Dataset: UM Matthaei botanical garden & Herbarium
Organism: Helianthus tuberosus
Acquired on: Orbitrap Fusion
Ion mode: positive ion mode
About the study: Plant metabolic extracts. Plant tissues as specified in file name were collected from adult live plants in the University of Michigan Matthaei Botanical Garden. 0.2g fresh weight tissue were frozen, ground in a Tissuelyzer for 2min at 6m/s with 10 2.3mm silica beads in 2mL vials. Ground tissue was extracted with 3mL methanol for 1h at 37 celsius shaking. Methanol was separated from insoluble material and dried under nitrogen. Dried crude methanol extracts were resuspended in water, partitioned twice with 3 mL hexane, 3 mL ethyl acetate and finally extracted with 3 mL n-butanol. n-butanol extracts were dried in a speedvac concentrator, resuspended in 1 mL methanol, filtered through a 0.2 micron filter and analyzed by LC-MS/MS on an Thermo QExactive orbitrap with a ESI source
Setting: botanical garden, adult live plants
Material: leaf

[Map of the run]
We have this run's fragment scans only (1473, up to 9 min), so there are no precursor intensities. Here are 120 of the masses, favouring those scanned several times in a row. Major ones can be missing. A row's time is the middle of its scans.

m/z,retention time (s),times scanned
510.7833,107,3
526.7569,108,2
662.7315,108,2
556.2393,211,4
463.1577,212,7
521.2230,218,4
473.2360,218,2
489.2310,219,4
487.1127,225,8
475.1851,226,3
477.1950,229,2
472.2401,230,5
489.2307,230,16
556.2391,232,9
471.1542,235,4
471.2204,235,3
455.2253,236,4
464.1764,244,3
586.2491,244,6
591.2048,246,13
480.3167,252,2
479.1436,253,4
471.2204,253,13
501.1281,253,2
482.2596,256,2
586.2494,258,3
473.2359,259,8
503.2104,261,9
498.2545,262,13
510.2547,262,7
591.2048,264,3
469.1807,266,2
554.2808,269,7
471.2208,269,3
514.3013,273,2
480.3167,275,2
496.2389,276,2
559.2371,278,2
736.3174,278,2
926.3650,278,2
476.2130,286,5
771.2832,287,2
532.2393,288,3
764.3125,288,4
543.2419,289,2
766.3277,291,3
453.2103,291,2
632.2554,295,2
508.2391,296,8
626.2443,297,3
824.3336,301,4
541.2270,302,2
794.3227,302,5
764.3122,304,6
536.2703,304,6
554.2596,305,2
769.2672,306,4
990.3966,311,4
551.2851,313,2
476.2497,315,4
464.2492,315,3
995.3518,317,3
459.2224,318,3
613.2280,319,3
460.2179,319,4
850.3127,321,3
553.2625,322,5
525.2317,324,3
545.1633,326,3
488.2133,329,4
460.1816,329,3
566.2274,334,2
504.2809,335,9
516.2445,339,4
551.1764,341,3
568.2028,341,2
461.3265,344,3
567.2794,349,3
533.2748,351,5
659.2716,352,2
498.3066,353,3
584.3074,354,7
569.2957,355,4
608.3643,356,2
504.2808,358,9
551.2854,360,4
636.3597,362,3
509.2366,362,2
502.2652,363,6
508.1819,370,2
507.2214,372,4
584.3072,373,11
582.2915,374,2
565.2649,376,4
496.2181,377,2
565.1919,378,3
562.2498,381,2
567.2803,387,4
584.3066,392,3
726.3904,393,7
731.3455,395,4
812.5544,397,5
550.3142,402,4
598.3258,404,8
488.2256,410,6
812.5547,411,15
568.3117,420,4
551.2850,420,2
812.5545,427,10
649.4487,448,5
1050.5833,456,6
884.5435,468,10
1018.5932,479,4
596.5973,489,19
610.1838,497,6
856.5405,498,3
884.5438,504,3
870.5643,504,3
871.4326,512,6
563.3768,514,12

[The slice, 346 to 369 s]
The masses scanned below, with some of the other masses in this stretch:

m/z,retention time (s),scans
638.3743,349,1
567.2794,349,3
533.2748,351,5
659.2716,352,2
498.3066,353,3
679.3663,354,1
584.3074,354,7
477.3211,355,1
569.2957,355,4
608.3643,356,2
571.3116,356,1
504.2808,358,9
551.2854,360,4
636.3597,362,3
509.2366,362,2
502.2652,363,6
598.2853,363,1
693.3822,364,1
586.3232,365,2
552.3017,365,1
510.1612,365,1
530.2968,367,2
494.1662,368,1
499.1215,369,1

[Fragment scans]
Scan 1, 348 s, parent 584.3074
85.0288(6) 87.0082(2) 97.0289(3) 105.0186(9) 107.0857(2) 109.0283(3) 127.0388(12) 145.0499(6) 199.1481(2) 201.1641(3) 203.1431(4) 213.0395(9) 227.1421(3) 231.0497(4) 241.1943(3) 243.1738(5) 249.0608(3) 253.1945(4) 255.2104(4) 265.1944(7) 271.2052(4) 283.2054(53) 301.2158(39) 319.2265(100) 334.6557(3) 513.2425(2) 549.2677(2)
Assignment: Ion C29H46NO11+, likely [M+NH4]+ of C29H42O11; structure open. Confidence 0.97.
Peak formulas, by exact mass:
319.2265 C20H31O3+
301.2158 C20H29O2+
283.2054 C20H27O+
265.1944 C20H25+
243.1738 C17H23O+
231.0497 C9H11O7+
213.0395 C9H9O6+
145.0499 C6H9O4+
127.0388 C6H7O3+
105.0186 C3H5O4+
85.0288 C4H5O2+

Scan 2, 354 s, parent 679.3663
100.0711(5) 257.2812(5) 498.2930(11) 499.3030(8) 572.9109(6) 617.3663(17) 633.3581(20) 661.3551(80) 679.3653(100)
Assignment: Ion C34H56NaO12+, likely [M+Na]+ of C34H56O12; structure open. Confidence 0.93. Likely class: Steroids and steroid derivatives.
Peak formulas, by exact mass:
679.3653 C34H56NaO12+ precursor
661.3551 C34H54NaO11+
617.3663 C33H54NaO9+
499.3030 C28H44NaO6+

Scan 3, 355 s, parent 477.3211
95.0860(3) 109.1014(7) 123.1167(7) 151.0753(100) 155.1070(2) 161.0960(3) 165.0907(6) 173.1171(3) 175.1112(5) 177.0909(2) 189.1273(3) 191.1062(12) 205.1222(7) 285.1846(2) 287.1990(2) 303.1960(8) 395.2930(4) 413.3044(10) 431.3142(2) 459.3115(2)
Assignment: Ion formula C28H45O6+; adduct and structure open. Confidence 0.96.
Peak formulas, by exact mass:
413.3044 C27H41O3+
303.1960 C19H27O3+
205.1222 C13H17O2+
191.1062 C12H15O2+
175.1112 C12H15O+
165.0907 C10H13O2+
151.0753 C9H11O2+
123.1167 C9H15+
109.1014 C8H13+

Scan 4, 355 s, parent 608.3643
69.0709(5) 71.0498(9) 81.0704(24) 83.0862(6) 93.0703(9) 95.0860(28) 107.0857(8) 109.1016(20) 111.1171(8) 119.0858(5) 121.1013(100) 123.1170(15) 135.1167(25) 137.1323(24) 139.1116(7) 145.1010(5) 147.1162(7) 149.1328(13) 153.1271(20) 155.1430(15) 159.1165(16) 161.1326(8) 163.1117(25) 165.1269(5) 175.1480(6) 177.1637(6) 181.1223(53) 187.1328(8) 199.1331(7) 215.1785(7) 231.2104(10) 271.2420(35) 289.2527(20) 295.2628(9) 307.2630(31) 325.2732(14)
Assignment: Best ion formula, uncertain: C29H54NO12+. Another ion of the same compound would help confirm this. Confidence 0.65.
Peak formulas, by exact mass:
325.2732 C20H37O3+
307.2630 C20H35O2+
295.2628 C19H35O2+
289.2527 C20H33O+
271.2420 C20H31+
231.2104 C17H27+
199.1331 C11H19O3+
187.1328 C10H19O3+
181.1223 C11H17O2+
177.1637 C13H21+
175.1480 C13H19+
165.1269 C11H17O+
163.1117 C11H15O+
161.1326 C12H17+
159.1165 C12H15+
155.1430 C10H19O+
153.1271 C10H17O+
149.1328 C11H17+
147.1162 C11H15+
145.1010 C11H13+
139.1116 C9H15O+
137.1323 C10H17+
135.1167 C10H15+
123.1170 C9H15+
121.1013 C9H13+
119.0858 C9H11+
111.1171 C8H15+
109.1016 C8H13+
107.0857 C8H11+
95.0860 C7H11+
93.0703 C7H9+
83.0862 C6H11+
81.0704 C6H9+
71.0498 C4H7O+
69.0709 C5H9+

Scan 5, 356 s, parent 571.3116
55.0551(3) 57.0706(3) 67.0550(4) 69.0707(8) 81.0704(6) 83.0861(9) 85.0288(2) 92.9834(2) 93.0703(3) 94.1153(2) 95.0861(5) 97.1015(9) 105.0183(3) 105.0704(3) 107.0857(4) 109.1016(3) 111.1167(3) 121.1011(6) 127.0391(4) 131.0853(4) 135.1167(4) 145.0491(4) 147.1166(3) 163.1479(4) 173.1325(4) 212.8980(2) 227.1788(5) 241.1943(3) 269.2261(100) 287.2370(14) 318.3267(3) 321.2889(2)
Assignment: Level 3: C29H46O11 | [M+H]+ | C(O)C1OC(OC2CC3C(C)(C)C(O)CCC3(C)C(CCC(C)=CCOC(=O)CC(=O)O)C2=C)C(O)C(O)C1O or isomer. Belongs to Lipids and lipid-like molecules / Prenol lipids.
Peak formulas, by exact mass:
287.2370 C20H31O+
269.2261 C20H29+
227.1788 C17H23+
173.1325 C13H17+
147.1166 C11H15+
135.1167 C10H15+
131.0853 C10H11+
121.1011 C9H13+
109.1016 C8H13+
107.0857 C8H11+
105.0704 C8H9+
95.0861 C7H11+
93.0703 C7H9+
83.0861 C6H11+
81.0704 C6H9+
69.0707 C5H9+
67.0550 C5H7+
55.0551 C4H7+

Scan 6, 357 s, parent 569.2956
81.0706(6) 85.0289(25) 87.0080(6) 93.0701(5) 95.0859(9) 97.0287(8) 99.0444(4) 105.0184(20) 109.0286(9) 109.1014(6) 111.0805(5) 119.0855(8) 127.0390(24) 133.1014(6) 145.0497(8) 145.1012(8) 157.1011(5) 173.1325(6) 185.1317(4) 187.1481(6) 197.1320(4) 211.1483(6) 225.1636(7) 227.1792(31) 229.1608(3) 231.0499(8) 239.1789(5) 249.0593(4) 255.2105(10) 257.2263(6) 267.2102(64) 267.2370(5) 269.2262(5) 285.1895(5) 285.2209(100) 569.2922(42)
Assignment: Ion C29H45O11+, likely [M+H]+ of C29H44O11; structure open. Confidence 0.88.
Peak formulas, by exact mass:
569.2922 C29H45O11+ precursor
285.2209 C20H29O+
269.2262 C20H29+
267.2102 C20H27+
257.2263 C19H29+
255.2105 C19H27+
239.1789 C18H23+
231.0499 C9H11O7+
227.1792 C17H23+
225.1636 C17H21+
211.1483 C16H19+
197.1320 C15H17+
187.1481 C14H19+
173.1325 C13H17+
157.1011 C12H13+
145.1012 C11H13+
145.0497 C6H9O4+
133.1014 C10H13+
127.0390 C6H7O3+
119.0855 C9H11+
111.0805 C7H11O+
109.1014 C8H13+
109.0286 C6H5O2+
105.0184 C3H5O4+
97.0287 C5H5O2+
95.0859 C7H11+
93.0701 C7H9+
87.0080 C3H3O3+
85.0289 C4H5O2+
81.0706 C6H9+

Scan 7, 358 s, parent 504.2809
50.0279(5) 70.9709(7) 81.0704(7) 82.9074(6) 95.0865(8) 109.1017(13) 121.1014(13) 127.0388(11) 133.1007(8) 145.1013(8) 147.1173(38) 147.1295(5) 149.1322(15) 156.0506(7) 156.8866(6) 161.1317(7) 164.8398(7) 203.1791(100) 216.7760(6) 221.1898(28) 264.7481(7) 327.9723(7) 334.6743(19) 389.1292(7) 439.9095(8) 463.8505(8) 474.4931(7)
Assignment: Best ion formula, uncertain: C24H42NO10+. Confidence 0.82.
Peak formulas, by exact mass:
221.1898 C15H25O+
203.1791 C15H23+
161.1317 C12H17+
156.0506 C3H10NO6+
149.1322 C11H17+
147.1173 C11H15+
145.1013 C11H13+
133.1007 C10H13+
127.0388 C6H7O3+
121.1014 C9H13+
109.1017 C8H13+
95.0865 C7H11+
81.0704 C6H9+

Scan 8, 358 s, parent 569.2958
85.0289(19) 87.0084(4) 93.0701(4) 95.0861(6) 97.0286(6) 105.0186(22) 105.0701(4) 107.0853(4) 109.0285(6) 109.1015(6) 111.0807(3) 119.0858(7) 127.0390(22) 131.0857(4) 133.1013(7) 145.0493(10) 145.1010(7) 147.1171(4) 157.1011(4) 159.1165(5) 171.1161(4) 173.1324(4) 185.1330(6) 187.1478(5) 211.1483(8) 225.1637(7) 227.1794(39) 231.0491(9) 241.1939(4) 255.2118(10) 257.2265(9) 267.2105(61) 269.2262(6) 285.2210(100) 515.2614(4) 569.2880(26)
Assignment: Ion C29H45O11+, likely [M+H]+ of C29H44O11; structure open. Confidence 0.88.
Peak formulas, by exact mass:
285.2210 C20H29O+
269.2262 C20H29+
267.2105 C20H27+
257.2265 C19H29+
255.2118 C19H27+
231.0491 C9H11O7+
227.1794 C17H23+
225.1637 C17H21+
211.1483 C16H19+
187.1478 C14H19+
185.1330 C14H17+
173.1324 C13H17+
171.1161 C13H15+
159.1165 C12H15+
157.1011 C12H13+
145.1010 C11H13+
145.0493 C6H9O4+
133.1013 C10H13+
127.0390 C6H7O3+
119.0858 C9H11+
109.1015 C8H13+
109.0285 C6H5O2+
107.0853 C8H11+
105.0701 C8H9+
105.0186 C3H5O4+
97.0286 C5H5O2+
95.0861 C7H11+
93.0701 C7H9+
85.0289 C4H5O2+

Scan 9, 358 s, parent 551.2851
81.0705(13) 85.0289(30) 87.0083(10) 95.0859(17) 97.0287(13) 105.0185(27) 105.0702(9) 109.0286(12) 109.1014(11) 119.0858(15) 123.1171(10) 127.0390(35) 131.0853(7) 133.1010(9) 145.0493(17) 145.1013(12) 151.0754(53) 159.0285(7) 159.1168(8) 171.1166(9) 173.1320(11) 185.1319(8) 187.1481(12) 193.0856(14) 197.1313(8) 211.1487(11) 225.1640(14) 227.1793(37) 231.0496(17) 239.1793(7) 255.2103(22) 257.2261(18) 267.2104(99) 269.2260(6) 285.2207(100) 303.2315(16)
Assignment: Ion formula C29H43O10+; adduct and structure open. Confidence 1.00.
Peak formulas, by exact mass:
303.2315 C20H31O2+
285.2207 C20H29O+
269.2260 C20H29+
267.2104 C20H27+
257.2261 C19H29+
255.2103 C19H27+
239.1793 C18H23+
231.0496 C9H11O7+
227.1793 C17H23+
225.1640 C17H21+
211.1487 C16H19+
193.0856 C11H13O3+
187.1481 C14H19+
185.1319 C14H17+
173.1320 C13H17+
171.1166 C13H15+
159.1168 C12H15+
159.0285 C6H7O5+
151.0754 C9H11O2+
145.1013 C11H13+
145.0493 C6H9O4+
133.1010 C10H13+
131.0853 C10H11+
127.0390 C6H7O3+
123.1171 C9H15+
119.0858 C9H11+
109.1014 C8H13+
109.0286 C6H5O2+
105.0702 C8H9+
105.0185 C3H5O4+
97.0287 C5H5O2+
95.0859 C7H11+
87.0083 C3H3O3+
85.0289 C4H5O2+
81.0705 C6H9+

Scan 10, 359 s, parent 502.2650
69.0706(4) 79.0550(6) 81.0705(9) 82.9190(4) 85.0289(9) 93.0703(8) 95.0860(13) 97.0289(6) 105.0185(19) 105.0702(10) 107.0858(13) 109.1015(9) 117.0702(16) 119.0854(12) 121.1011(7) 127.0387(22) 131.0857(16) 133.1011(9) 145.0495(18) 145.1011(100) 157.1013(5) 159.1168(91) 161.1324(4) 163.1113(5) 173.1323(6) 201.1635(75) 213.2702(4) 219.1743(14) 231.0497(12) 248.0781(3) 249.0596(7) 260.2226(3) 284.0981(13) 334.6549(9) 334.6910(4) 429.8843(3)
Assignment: Ion C24H40NO10+, likely [M+NH4]+ of C24H36O10; structure open. Confidence 0.81. Likely class: Prenol lipids.
Peak formulas, by exact mass:
284.0981 C9H18NO9+
249.0596 C9H13O8+
231.0497 C9H11O7+
219.1743 C15H23O+
201.1635 C15H21+
173.1323 C13H17+
163.1113 C11H15O+
159.1168 C12H15+
157.1013 C12H13+
145.1011 C11H13+
145.0495 C6H9O4+
133.1011 C10H13+
131.0857 C10H11+
127.0387 C6H7O3+
121.1011 C9H13+
119.0854 C9H11+
117.0702 C9H9+
109.1015 C8H13+
107.0858 C8H11+
105.0702 C8H9+
105.0185 C3H5O4+
97.0289 C5H5O2+
95.0860 C7H11+
93.0703 C7H9+
85.0289 C4H5O2+
81.0705 C6H9+
79.0550 C6H7+

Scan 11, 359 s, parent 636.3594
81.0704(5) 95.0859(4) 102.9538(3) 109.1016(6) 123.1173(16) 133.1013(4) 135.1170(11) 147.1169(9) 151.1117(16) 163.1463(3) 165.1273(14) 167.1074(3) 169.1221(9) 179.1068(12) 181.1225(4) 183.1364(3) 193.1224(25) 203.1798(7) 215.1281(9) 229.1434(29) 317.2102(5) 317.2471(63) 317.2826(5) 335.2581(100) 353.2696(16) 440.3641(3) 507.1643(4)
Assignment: Best ion formula, uncertain: C30H54NO13+. This scan alone may not settle the call. Confidence 0.70.
Peak formulas, by exact mass:
353.2696 C21H37O4+
335.2581 C21H35O3+
317.2471 C21H33O2+
317.2102 C20H29O3+
229.1434 C12H21O4+
215.1281 C11H19O4+
203.1798 C15H23+
193.1224 C12H17O2+
179.1068 C11H15O2+
169.1221 C10H17O2+
165.1273 C11H17O+
151.1117 C10H15O+
147.1169 C11H15+
135.1170 C10H15+
133.1013 C10H13+
123.1173 C9H15+
109.1016 C8H13+
81.0704 C6H9+

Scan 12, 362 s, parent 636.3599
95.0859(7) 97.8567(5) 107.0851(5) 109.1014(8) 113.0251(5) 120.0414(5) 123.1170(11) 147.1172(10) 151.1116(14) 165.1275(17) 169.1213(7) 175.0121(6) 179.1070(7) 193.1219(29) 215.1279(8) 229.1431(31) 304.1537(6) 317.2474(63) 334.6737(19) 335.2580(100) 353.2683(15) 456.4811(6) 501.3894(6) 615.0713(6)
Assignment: Best ion formula, uncertain: C30H54NO13+. This scan alone may not settle the call. Confidence 0.74.
Peak formulas, by exact mass:
353.2683 C21H37O4+
335.2580 C21H35O3+
317.2474 C21H33O2+
304.1537 C17H22NO4+
229.1431 C12H21O4+
215.1279 C11H19O4+
193.1219 C12H17O2+
179.1070 C11H15O2+
165.1275 C11H17O+
151.1116 C10H15O+
147.1172 C11H15+
123.1170 C9H15+
109.1014 C8H13+
107.0851 C8H11+
95.0859 C7H11+

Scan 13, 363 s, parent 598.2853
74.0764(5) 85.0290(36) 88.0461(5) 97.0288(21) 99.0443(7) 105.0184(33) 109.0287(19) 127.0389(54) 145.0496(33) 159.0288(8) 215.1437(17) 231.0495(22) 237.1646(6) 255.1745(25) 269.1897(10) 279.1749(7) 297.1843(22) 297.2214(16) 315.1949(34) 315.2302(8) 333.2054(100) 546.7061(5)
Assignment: Ion C29H44NO12+, likely [M+NH4]+ of C29H40O12; structure open. Confidence 0.72.
Peak formulas, by exact mass:
333.2054 C20H29O4+
315.1949 C20H27O3+
297.2214 C21H29O+
297.1843 C20H25O2+
279.1749 C20H23O+
269.1897 C19H25O+
255.1745 C18H23O+
237.1646 C18H21+
231.0495 C9H11O7+
215.1437 C15H19O+
159.0288 C6H7O5+
145.0496 C6H9O4+
127.0389 C6H7O3+
109.0287 C6H5O2+
105.0184 C3H5O4+
99.0443 C5H7O2+
97.0288 C5H5O2+
85.0290 C4H5O2+

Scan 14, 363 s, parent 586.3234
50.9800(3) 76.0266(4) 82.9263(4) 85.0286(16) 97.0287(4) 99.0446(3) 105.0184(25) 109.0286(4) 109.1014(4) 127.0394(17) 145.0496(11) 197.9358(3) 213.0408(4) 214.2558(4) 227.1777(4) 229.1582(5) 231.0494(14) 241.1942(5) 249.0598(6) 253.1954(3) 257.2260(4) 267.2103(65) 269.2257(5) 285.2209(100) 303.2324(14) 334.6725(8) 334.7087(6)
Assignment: Ion C29H48NO11+, likely [M+NH4]+ of C29H44O11; structure open. Confidence 0.97.
Peak formulas, by exact mass:
303.2324 C20H31O2+
285.2209 C20H29O+
269.2257 C20H29+
267.2103 C20H27+
257.2260 C19H29+
249.0598 C9H13O8+
241.1942 C18H25+
231.0494 C9H11O7+
229.1582 C16H21O+
145.0496 C6H9O4+
127.0394 C6H7O3+
109.0286 C6H5O2+
105.0184 C3H5O4+
85.0286 C4H5O2+

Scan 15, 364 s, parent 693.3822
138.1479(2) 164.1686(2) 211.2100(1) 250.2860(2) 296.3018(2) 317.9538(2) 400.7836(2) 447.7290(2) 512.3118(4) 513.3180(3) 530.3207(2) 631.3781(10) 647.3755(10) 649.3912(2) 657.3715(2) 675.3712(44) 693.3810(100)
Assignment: Ion C35H58NaO12+, likely [M+Na]+ of C35H58O12; structure open. Confidence 0.76.
Peak formulas, by exact mass:
693.3810 C35H58NaO12+ precursor
675.3712 C35H56NaO11+
649.3912 C34H58NaO10+
647.3755 C34H56NaO10+
513.3180 C29H46NaO6+

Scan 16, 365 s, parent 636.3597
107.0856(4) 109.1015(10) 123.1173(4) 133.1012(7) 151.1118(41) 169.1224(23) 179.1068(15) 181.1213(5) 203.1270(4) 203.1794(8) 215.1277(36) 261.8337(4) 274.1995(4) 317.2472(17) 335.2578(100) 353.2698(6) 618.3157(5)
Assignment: Best ion formula, uncertain: C30H54NO13+. Confidence 0.51.
Peak formulas, by exact mass:
353.2698 C21H37O4+
335.2578 C21H35O3+
317.2472 C21H33O2+
215.1277 C11H19O4+
203.1794 C15H23+
203.1270 C10H19O4+
179.1068 C11H15O2+
169.1224 C10H17O2+
151.1118 C10H15O+
133.1012 C10H13+
109.1015 C8H13+
107.0856 C8H11+

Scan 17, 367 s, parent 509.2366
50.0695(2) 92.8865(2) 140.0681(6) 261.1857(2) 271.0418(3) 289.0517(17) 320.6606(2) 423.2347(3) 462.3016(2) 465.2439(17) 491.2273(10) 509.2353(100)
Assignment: Best ion formula, uncertain: C24H38NaO10+. This scan alone may not settle the call.

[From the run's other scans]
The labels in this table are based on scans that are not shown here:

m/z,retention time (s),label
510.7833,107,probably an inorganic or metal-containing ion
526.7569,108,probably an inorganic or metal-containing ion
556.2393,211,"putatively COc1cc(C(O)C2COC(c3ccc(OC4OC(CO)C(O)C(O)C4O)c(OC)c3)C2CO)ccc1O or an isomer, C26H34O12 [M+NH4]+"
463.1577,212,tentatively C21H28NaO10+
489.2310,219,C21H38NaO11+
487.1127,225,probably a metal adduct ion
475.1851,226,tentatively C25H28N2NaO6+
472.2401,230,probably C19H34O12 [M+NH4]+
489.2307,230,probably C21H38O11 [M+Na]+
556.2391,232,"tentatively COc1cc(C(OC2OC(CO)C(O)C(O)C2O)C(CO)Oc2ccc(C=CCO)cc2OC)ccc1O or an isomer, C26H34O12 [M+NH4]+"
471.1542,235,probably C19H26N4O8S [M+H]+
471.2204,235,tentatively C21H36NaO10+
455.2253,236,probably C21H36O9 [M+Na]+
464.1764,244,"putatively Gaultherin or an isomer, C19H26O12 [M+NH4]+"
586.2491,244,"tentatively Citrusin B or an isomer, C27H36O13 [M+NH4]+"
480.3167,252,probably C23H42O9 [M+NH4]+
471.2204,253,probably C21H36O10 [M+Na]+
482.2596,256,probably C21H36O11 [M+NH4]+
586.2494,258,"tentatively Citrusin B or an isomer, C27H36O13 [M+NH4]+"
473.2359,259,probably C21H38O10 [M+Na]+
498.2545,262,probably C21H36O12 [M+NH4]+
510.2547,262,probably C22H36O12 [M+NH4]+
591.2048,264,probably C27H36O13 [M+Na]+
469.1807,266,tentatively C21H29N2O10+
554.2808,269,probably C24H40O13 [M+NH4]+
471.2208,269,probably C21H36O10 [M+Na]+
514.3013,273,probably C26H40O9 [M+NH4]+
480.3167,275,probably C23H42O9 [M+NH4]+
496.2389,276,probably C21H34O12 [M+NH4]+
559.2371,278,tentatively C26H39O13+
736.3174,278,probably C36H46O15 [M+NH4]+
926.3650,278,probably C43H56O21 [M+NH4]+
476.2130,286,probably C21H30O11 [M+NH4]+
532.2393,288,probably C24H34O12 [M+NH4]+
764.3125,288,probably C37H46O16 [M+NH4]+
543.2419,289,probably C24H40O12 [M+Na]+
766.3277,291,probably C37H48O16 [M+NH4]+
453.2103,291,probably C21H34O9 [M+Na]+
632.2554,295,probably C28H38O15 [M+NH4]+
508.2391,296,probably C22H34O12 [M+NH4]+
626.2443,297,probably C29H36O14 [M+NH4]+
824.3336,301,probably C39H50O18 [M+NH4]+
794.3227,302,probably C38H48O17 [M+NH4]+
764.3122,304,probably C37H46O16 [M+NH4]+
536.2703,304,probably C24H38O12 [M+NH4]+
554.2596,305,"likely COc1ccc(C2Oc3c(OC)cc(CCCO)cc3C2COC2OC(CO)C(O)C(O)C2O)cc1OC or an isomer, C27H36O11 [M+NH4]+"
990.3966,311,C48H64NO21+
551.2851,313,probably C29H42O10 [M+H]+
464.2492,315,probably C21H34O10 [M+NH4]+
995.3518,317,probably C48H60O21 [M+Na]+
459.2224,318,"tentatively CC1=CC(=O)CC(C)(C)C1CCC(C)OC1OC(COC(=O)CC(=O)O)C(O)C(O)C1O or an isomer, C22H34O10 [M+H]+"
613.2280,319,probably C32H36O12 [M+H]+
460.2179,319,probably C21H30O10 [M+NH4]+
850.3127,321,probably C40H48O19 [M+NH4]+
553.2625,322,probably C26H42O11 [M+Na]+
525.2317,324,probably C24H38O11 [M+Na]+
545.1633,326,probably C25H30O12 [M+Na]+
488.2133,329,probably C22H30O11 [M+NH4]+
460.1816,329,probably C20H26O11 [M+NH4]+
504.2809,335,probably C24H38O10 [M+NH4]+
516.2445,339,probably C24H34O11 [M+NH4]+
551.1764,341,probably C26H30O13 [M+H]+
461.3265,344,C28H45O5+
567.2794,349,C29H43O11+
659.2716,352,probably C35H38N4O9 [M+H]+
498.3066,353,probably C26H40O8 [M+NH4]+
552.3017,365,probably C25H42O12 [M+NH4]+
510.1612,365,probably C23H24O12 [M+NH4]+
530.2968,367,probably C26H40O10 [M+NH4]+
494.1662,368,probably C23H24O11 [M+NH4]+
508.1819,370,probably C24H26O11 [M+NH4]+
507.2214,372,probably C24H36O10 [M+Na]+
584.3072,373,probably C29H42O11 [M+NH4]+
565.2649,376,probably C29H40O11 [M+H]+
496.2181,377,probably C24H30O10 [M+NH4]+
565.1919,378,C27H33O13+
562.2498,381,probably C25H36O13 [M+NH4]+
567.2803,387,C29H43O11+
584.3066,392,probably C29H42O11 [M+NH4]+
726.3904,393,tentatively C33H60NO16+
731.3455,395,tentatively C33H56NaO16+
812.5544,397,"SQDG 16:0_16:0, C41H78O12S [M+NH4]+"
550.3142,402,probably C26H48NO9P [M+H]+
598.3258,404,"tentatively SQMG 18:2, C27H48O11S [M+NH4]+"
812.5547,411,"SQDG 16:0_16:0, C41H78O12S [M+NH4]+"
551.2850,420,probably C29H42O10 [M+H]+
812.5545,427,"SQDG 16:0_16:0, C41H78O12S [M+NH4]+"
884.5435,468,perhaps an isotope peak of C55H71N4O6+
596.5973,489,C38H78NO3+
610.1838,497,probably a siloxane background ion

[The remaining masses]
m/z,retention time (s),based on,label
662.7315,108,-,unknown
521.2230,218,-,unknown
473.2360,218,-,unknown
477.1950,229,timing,probably [M+Na]+ of the molecule that gives 472.2401 (C19H34O12)
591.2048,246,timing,probably [M+Na]+ of the molecule that gives 586.2491 (tentatively Citrusin B or an isomer)
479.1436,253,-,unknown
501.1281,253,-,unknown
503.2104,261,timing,probably [M+Na]+ of the molecule that gives 498.2545 (C21H36O12)
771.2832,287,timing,probably [M+Na]+ of the molecule that gives 766.3277 (C37H48O16)
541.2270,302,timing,probably [M+Na]+ of the molecule that gives 536.2703 (C24H38O12)
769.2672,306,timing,probably [M+Na]+ of the molecule that gives 764.3122 (C37H46O16)
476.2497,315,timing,probably [M+NH4]+ of the molecule that gives 459.2224 (C22H34O10)
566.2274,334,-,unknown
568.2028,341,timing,probably [M+NH4]+ of the molecule that gives 551.1764 (C26H30O13)
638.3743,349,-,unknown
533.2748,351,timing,probably [M+H-2H2O]+ of the molecule that gives 569.2957 (C29H44O11)
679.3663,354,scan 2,probably C34H56O12 [M+Na]+
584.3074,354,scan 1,probably C29H42O11 [M+NH4]+
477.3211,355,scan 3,C28H45O6+
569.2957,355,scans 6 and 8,probably C29H44O11 [M+H]+
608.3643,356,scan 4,tentatively C29H54NO12+
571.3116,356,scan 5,"tentatively C=C1C(OC2OC(CO)C(O)C(O)C2O)CC2C(C)(C)C(O)CCC2(C)C1CCC(C)=CCOC(=O)CC(=O)O or an isomer, C29H46O11 [M+H]+"
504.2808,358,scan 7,tentatively C24H42NO10+
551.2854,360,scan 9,C29H43O10+
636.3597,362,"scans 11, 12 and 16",tentatively C30H54NO13+
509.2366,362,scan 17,tentatively C24H38NaO10+
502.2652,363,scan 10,probably C24H36O10 [M+NH4]+
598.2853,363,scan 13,probably C29H40O12 [M+NH4]+
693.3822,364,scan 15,probably C35H58O12 [M+Na]+
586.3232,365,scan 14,probably C29H44O11 [M+NH4]+
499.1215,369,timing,probably [M+Na]+ of the molecule that gives 494.1662 (C23H24O11)
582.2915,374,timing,probably [M+NH4]+ of the molecule that gives 565.2649 (C29H40O11)
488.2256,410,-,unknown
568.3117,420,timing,probably [M+NH4]+ of the molecule that gives 551.2850 (C29H42O10)
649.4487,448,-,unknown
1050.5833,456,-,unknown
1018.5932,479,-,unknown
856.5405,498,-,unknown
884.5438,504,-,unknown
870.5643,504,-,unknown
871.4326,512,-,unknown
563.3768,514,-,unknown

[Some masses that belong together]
- At 230 s, 2 masses probably come from one molecule, C19H34O12: 472.2401 [M+NH4]+ and 477.1950 [M+Na]+.
- At 244 s, 2 masses probably come from one molecule, tentatively Citrusin B or an isomer (C27H36O13): 586.2491 [M+NH4]+ and 591.2048 [M+Na]+.
- At 262 s, 2 masses probably come from one molecule, C21H36O12: 498.2545 [M+NH4]+ and 503.2104 [M+Na]+.
- At 291 s, 2 masses probably come from one molecule, C37H48O16: 766.3277 [M+NH4]+ and 771.2832 [M+Na]+.
- At 304 s, 2 masses probably come from one molecule, C37H46O16: 764.3122 [M+NH4]+ and 769.2672 [M+Na]+.
- At 304 s, 2 masses probably come from one molecule, C24H38O12: 536.2703 [M+NH4]+ and 541.2270 [M+Na]+.
- At 318 s, 2 masses probably come from one molecule, tentatively CC1=CC(=O)CC(C)(C)C1CCC(C)OC1OC(COC(=O)CC(=O)O)C(O)C(O)C1O or an isomer (C22H34O10): 459.2224 [M+H]+ and 476.2497 [M+NH4]+.
- At 341 s, 2 masses probably come from one molecule, C26H30O13: 551.1764 [M+H]+ and 568.2028 [M+NH4]+.
- At 355 s, 2 masses probably come from one molecule, C29H44O11: 569.2957 [M+H]+ and 533.2748 [M+H-2H2O]+.
- At 368 s, 2 masses probably come from one molecule, C23H24O11: 494.1662 [M+NH4]+ and 499.1215 [M+Na]+.
- At 376 s, 2 masses probably come from one molecule, C29H40O11: 565.2649 [M+H]+ and 582.2915 [M+NH4]+.
- At 420 s, 2 masses probably come from one molecule, C29H42O10: 551.2850 [M+H]+ and 568.3117 [M+NH4]+.